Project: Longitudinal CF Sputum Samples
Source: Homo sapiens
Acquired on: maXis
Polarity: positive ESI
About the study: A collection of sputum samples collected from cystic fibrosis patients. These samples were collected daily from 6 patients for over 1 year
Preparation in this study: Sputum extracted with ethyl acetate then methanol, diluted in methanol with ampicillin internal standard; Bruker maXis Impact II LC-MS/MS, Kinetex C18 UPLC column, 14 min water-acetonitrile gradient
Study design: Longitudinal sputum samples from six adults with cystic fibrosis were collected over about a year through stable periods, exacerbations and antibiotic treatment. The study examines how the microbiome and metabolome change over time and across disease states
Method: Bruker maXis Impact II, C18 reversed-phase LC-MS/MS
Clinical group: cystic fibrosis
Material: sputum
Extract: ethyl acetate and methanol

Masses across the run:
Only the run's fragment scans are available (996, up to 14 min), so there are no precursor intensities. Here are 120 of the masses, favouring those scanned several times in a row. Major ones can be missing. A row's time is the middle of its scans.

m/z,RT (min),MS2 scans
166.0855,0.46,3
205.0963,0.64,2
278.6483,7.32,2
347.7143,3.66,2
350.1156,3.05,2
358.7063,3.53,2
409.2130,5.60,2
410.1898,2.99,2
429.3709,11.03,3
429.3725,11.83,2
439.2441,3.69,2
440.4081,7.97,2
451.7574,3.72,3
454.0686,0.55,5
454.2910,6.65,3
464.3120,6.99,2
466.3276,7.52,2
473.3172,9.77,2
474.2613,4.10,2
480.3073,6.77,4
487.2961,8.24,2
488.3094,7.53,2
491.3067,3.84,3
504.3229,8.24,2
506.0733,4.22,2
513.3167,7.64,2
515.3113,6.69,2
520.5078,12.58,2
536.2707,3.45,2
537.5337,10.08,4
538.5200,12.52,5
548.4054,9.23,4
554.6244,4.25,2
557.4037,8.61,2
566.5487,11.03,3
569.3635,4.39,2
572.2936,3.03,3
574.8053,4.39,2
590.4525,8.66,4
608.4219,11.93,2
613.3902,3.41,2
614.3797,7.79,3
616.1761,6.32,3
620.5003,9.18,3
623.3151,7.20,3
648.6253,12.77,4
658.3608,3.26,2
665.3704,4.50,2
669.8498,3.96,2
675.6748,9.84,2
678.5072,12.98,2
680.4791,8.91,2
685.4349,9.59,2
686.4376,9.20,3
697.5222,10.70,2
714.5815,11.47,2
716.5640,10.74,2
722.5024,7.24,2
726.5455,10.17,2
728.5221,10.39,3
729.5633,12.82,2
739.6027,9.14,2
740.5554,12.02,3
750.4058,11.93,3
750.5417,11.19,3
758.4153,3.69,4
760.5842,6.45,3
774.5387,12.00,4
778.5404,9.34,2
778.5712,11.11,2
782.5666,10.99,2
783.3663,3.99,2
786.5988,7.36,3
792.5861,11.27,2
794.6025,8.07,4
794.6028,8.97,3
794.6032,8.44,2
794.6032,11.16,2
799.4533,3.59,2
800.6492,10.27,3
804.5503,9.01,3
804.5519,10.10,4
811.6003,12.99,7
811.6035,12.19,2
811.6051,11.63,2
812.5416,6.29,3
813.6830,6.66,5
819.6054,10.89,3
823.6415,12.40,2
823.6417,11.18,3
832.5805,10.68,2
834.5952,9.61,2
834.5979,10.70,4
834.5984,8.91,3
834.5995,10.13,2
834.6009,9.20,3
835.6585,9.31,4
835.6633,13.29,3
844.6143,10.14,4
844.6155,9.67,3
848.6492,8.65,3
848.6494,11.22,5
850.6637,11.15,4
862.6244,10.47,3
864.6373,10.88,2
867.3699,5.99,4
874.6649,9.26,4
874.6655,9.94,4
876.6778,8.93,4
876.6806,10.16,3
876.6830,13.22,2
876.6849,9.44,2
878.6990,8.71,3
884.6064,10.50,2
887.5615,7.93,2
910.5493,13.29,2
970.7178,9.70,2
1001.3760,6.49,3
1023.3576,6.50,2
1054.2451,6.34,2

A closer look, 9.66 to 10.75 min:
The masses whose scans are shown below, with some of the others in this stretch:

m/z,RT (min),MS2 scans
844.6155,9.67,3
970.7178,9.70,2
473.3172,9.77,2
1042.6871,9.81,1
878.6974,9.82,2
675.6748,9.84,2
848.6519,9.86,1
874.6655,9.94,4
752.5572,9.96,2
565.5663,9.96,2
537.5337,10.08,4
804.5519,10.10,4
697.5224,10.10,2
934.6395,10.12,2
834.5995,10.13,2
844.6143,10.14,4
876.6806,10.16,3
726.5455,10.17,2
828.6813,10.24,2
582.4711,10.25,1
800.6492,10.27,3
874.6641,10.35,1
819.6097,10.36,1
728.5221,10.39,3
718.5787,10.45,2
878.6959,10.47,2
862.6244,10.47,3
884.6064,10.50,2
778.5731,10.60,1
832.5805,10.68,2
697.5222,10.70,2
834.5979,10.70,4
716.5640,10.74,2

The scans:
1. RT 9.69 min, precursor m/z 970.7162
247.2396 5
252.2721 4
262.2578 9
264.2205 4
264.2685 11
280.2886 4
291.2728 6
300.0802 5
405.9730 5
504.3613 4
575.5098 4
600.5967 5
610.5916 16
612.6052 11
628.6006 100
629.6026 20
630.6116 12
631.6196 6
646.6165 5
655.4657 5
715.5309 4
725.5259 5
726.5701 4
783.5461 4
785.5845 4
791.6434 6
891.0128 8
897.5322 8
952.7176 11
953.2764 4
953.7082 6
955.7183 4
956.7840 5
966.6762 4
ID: Ion C54H100NO13+, likely [M+H]+ of C54H99NO13; structure open. Confidence 0.93. Likely class: Sphingolipids.
Assigned peaks:
  247.2396 C18H31+
  264.2685 C18H34N+
  504.3613 C37H46N+
  610.5916 C42H76NO+
  612.6052 C42H78NO+
  628.6006 C42H78NO2+
  726.5701 C38H80NO11+

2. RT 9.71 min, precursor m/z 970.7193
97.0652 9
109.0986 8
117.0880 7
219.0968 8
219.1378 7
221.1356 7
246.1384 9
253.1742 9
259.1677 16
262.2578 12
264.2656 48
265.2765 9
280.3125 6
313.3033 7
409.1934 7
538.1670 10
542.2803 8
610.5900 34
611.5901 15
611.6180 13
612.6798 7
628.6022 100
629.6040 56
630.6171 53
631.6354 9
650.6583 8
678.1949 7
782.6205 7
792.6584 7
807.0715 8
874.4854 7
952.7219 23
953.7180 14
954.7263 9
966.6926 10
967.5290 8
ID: Likely the lipid Hex2Cer 42:3;O2 (C54H99NO13, [M+H]+). Confidence 0.80.
Assigned peaks:
  97.0652 C6H9O+
  219.1378 C14H19O2+
  259.1677 C17H23O2+
  409.1934 C32H25+
  542.2803 C23H44NO13+
  610.5900 C42H76NO+
  628.6022 C42H78NO2+
  629.6040 C39H81O5+
  630.6171 C42H80NO2+
  631.6354 C43H83O2+
  650.6583 C46H84N+
  953.7180 C54H99NO12+•

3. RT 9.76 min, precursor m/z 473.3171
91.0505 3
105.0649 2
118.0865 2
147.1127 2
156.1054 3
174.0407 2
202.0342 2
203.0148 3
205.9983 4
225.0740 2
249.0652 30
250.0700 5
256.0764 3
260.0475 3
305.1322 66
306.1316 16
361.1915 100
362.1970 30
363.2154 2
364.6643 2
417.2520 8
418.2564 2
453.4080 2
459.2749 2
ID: Ion C29H46O3P+, likely [M+H]+ of C29H45O3P; structure open. Confidence 0.93.
Chance of each structure for C29H45O3P [M+H]+:
  CC(C)(C)c1ccc(OP(C)(=O)Oc2ccc(C(C)(C)C)cc2C(C)(C)C)c(C(C)(C)C)c1: 0.25
  bis(2,4-ditert-butylphenyl) methyl phosphite, COP(Oc1ccc(C(C)(C)C)cc1C(C)(C)C)Oc1ccc(C(C)(C)C)cc1C(C)(C)C: 0.14
  Cc1cc(C(C)(C)C)c(OP(O)Oc2ccc(C(C)(C)C)cc2C(C)(C)C)c(C(C)(C)C)c1: 0.11
  none of these: 0.50
Assigned peaks:
  249.0652 C13H14O3P+
  361.1915 C21H30O3P+ (loss of C8H16)
  417.2520 C25H38O3P+ (loss of C4H8)

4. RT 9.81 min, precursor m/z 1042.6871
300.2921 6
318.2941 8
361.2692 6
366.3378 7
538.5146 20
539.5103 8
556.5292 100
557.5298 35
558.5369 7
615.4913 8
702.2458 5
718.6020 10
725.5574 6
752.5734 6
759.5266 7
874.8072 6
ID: Best ion formula, uncertain: C52H100NO19+. Some main peaks are unassigned, so the spectrum may be mixed.

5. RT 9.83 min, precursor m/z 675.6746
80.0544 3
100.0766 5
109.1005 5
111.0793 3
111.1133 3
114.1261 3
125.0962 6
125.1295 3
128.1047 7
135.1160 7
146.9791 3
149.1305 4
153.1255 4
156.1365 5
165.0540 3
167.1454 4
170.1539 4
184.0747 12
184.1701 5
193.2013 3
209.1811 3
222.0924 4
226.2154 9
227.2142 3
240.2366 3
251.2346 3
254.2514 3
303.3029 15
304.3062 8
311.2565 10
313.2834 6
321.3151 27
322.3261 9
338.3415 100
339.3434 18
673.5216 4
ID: Composition C44H87N2O2+; not identified further. Confidence 0.99. Likely class: Fatty Acyls.
Assigned peaks:
  109.1005 C8H13+
  125.0962 C8H13O+
  135.1160 C10H15+
  170.1539 C10H20NO+
  226.2154 C14H28NO+
  303.3029 C22H39+
  313.2834 C18H37N2O2+
  321.3151 C22H41O+
  338.3415 C22H44NO+

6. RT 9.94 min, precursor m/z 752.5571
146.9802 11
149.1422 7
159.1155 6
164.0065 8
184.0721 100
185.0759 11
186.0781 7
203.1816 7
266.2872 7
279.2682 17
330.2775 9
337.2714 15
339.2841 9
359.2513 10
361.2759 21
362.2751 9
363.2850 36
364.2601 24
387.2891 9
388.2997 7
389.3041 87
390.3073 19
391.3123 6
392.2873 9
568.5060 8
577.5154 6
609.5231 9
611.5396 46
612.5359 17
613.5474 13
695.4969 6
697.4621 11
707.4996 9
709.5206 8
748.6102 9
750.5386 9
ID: Composition C43H79NO7P+; not identified further. Confidence 0.98. Likely class: Glycerophospholipids.
Assigned peaks:
  159.1155 C12H15+
  279.2682 C19H35O+
  330.2775 C22H36NO+
  337.2714 C21H37O3+
  361.2759 C26H35N+•
  387.2891 C25H39O3+
  388.2997 C28H38N+
  389.3041 C25H41O3+
  568.5060 C38H66NO2+ (loss of C5H13O5P)
  577.5154 C37H69O4+ (loss of C6H10NO3P)
  611.5396 C41H71O3+ (loss of C2H8NO4P)
  695.4969 C40H72O7P+ (loss of C3H7N)
  707.4996 C41H72O7P+ (loss of C2H7N)

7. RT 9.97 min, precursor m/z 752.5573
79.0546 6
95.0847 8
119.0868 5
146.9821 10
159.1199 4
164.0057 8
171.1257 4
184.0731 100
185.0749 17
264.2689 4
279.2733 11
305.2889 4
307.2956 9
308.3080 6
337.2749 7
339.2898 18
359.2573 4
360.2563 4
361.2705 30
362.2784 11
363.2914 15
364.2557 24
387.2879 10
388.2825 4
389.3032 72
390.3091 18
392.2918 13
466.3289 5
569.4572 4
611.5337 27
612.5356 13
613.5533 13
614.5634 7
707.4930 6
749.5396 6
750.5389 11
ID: Composition C43H79NO7P+; not identified further. Confidence 0.98.
Assigned peaks:
  79.0546 C6H7+
  95.0847 C7H11+
  264.2689 C18H34N+
  339.2898 C21H39O3+
  361.2705 C23H37O3+
  362.2784 C19H41NO3P+
  363.2914 C26H37N+•
  387.2879 C25H39O3+
  388.2825 C24H38NO3+
  389.3032 C25H41O3+
  466.3289 C23H49NO6P+
  611.5337 C41H71O3+ (loss of C2H8NO4P)
  613.5533 C41H73O3+ (loss of C2H6NO4P)

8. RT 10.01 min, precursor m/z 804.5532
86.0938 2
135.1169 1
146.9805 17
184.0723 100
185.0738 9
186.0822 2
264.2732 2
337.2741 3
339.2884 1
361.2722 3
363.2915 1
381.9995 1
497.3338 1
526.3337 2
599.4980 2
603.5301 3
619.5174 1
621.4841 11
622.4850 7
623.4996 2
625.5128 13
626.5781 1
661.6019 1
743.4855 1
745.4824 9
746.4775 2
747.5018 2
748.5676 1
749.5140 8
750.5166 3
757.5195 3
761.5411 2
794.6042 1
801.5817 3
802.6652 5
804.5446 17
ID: [M+H]+ of PC 38:7, C46H78NO8P. Confidence 0.91.

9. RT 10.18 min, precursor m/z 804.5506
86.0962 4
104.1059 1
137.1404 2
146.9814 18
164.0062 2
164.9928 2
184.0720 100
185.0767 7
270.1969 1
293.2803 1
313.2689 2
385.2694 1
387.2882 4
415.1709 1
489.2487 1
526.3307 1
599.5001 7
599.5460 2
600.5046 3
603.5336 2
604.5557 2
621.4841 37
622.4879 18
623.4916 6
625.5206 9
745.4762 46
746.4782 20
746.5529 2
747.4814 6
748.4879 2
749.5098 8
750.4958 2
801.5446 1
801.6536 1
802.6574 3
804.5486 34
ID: Composition C44H80NNaO8P+; not identified further. Confidence 0.98. Likely class: Glycerophospholipids.
Assigned peaks:
  146.9814 C2H5NaO4P+
  745.4762 C41H71NaO8P+ (loss of C3H9N)
  804.5486 precursor

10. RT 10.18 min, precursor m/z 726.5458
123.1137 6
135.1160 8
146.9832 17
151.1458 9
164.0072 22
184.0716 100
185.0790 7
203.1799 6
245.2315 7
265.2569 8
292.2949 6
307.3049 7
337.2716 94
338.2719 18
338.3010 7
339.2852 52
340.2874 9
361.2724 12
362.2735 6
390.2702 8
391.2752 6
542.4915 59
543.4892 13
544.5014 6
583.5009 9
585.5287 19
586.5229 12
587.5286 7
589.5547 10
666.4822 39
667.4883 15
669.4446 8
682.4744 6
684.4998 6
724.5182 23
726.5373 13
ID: Composition C41H77NO7P+; not identified further. Confidence 0.92.
Assigned peaks:
  135.1160 C10H15+
  146.9832 C4H4O4P+
  185.0790 C9H13O4+
  203.1799 C15H23+
  337.2716 C21H37O3+
  361.2724 C23H37O3+
  542.4915 C36H64NO2+ (loss of C5H13O5P)
  589.5547 C39H73O3+ (loss of C2H4NO4P)
  666.4822 C38H69NO6P+ (loss of C3H8O)
  682.4744 C38H69NO7P+ (loss of C3H8)
  726.5373 precursor

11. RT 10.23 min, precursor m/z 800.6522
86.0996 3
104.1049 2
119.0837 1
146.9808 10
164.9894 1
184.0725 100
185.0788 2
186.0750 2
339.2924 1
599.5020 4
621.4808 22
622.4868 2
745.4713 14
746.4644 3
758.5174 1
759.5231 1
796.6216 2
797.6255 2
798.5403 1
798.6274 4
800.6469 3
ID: Ion C46H91NO7P+, likely [M+H]+ of C46H90NO7P; structure open. Confidence 0.95.
Assigned peaks:
  621.4808 C34H70O7P+ (loss of C12H21N)
  800.6469 precursor

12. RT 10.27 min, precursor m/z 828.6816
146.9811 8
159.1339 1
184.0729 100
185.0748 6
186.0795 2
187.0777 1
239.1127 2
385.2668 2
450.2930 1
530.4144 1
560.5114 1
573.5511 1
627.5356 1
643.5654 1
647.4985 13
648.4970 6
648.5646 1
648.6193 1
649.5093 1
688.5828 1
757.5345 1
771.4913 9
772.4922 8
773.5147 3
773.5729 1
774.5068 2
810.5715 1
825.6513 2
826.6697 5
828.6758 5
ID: Ion C48H95NO7P+, likely [M+H]+ of C48H94NO7P; structure open. Confidence 0.91.
Assigned peaks:
  647.4985 C36H72O7P+ (loss of C12H23N)
  648.4970 C35H71NO7P+ (loss of C13H24)

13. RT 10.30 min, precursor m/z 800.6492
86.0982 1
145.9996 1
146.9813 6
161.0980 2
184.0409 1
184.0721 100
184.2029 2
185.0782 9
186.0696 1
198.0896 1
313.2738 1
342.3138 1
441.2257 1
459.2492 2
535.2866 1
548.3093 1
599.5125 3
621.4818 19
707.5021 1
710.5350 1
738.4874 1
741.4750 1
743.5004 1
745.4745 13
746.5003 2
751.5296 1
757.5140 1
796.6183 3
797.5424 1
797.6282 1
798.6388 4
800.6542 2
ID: Ion C46H91NO7P+, likely [M+H]+ of C46H90NO7P; structure open. Confidence 0.94. Likely class: Glycerophospholipids.
Assigned peaks:
  621.4818 C34H70O7P+ (loss of C12H21N)
  800.6542 precursor

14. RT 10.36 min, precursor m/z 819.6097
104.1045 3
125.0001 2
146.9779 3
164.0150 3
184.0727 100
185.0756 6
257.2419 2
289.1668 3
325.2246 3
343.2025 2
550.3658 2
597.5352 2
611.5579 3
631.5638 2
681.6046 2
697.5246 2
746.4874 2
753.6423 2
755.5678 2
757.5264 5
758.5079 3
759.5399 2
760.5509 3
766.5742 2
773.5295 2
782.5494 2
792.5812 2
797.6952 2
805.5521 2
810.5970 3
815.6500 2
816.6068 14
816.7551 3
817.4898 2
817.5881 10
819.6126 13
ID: Tentatively the lipid PC O-40:7 (C48H84NO7P, [M+H]+). What was isolated is the M+1 isotope of that ion. Confidence 0.54.

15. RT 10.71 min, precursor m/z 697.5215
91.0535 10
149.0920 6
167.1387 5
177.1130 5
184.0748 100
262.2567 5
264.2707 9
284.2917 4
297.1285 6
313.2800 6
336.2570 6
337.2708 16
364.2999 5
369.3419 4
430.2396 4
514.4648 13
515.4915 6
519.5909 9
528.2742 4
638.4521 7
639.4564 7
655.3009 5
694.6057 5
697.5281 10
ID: Composition C37H75N2NaO6P+; not identified further. Confidence 0.95.
Assigned peaks:
  91.0535 C7H7+
  364.2999 C26H38N+
  638.4521 C34H66NNaO6P+ (loss of C3H9N)
  697.5281 precursor

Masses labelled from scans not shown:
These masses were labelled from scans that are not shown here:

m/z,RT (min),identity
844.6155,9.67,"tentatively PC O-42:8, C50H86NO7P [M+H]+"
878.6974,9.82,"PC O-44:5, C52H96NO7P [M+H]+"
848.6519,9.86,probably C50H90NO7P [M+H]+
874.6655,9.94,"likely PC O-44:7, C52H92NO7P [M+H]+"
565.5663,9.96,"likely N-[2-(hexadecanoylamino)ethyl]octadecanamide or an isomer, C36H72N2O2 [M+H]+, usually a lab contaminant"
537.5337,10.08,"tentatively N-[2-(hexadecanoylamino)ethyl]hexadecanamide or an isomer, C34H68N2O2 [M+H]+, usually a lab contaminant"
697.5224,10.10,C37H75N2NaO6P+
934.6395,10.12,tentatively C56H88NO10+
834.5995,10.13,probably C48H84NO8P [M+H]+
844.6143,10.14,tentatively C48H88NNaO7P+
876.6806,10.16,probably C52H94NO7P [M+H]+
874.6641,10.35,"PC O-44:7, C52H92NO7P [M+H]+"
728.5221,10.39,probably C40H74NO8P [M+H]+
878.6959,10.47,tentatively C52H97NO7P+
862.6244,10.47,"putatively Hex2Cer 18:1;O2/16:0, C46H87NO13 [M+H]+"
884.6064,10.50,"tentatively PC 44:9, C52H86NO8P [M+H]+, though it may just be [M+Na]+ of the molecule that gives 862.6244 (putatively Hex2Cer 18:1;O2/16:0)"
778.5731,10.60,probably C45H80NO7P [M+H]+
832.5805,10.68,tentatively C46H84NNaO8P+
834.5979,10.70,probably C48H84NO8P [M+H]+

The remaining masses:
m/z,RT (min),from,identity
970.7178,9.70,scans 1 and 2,"likely Hex2Cer 42:3;O2, C54H99NO13 [M+H]+"
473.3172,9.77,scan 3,probably C29H45O3P [M+H]+
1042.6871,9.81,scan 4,tentatively C52H100NO19+ (the spectrum may be mixed)
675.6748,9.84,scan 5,C44H87N2O2+
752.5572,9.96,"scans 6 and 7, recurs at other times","C43H79NO7P+ (perhaps background, or a peak's tail)"
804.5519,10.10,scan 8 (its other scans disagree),"PC 38:7, C46H78NO8P [M+H]+"
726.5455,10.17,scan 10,C41H77NO7P+
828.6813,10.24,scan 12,probably C48H94NO7P [M+H]+
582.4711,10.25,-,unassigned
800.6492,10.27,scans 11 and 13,probably C46H90NO7P [M+H]+
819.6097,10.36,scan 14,perhaps an isotope peak of C48H85NO7P+
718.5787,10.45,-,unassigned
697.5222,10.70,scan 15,C37H75N2NaO6P+
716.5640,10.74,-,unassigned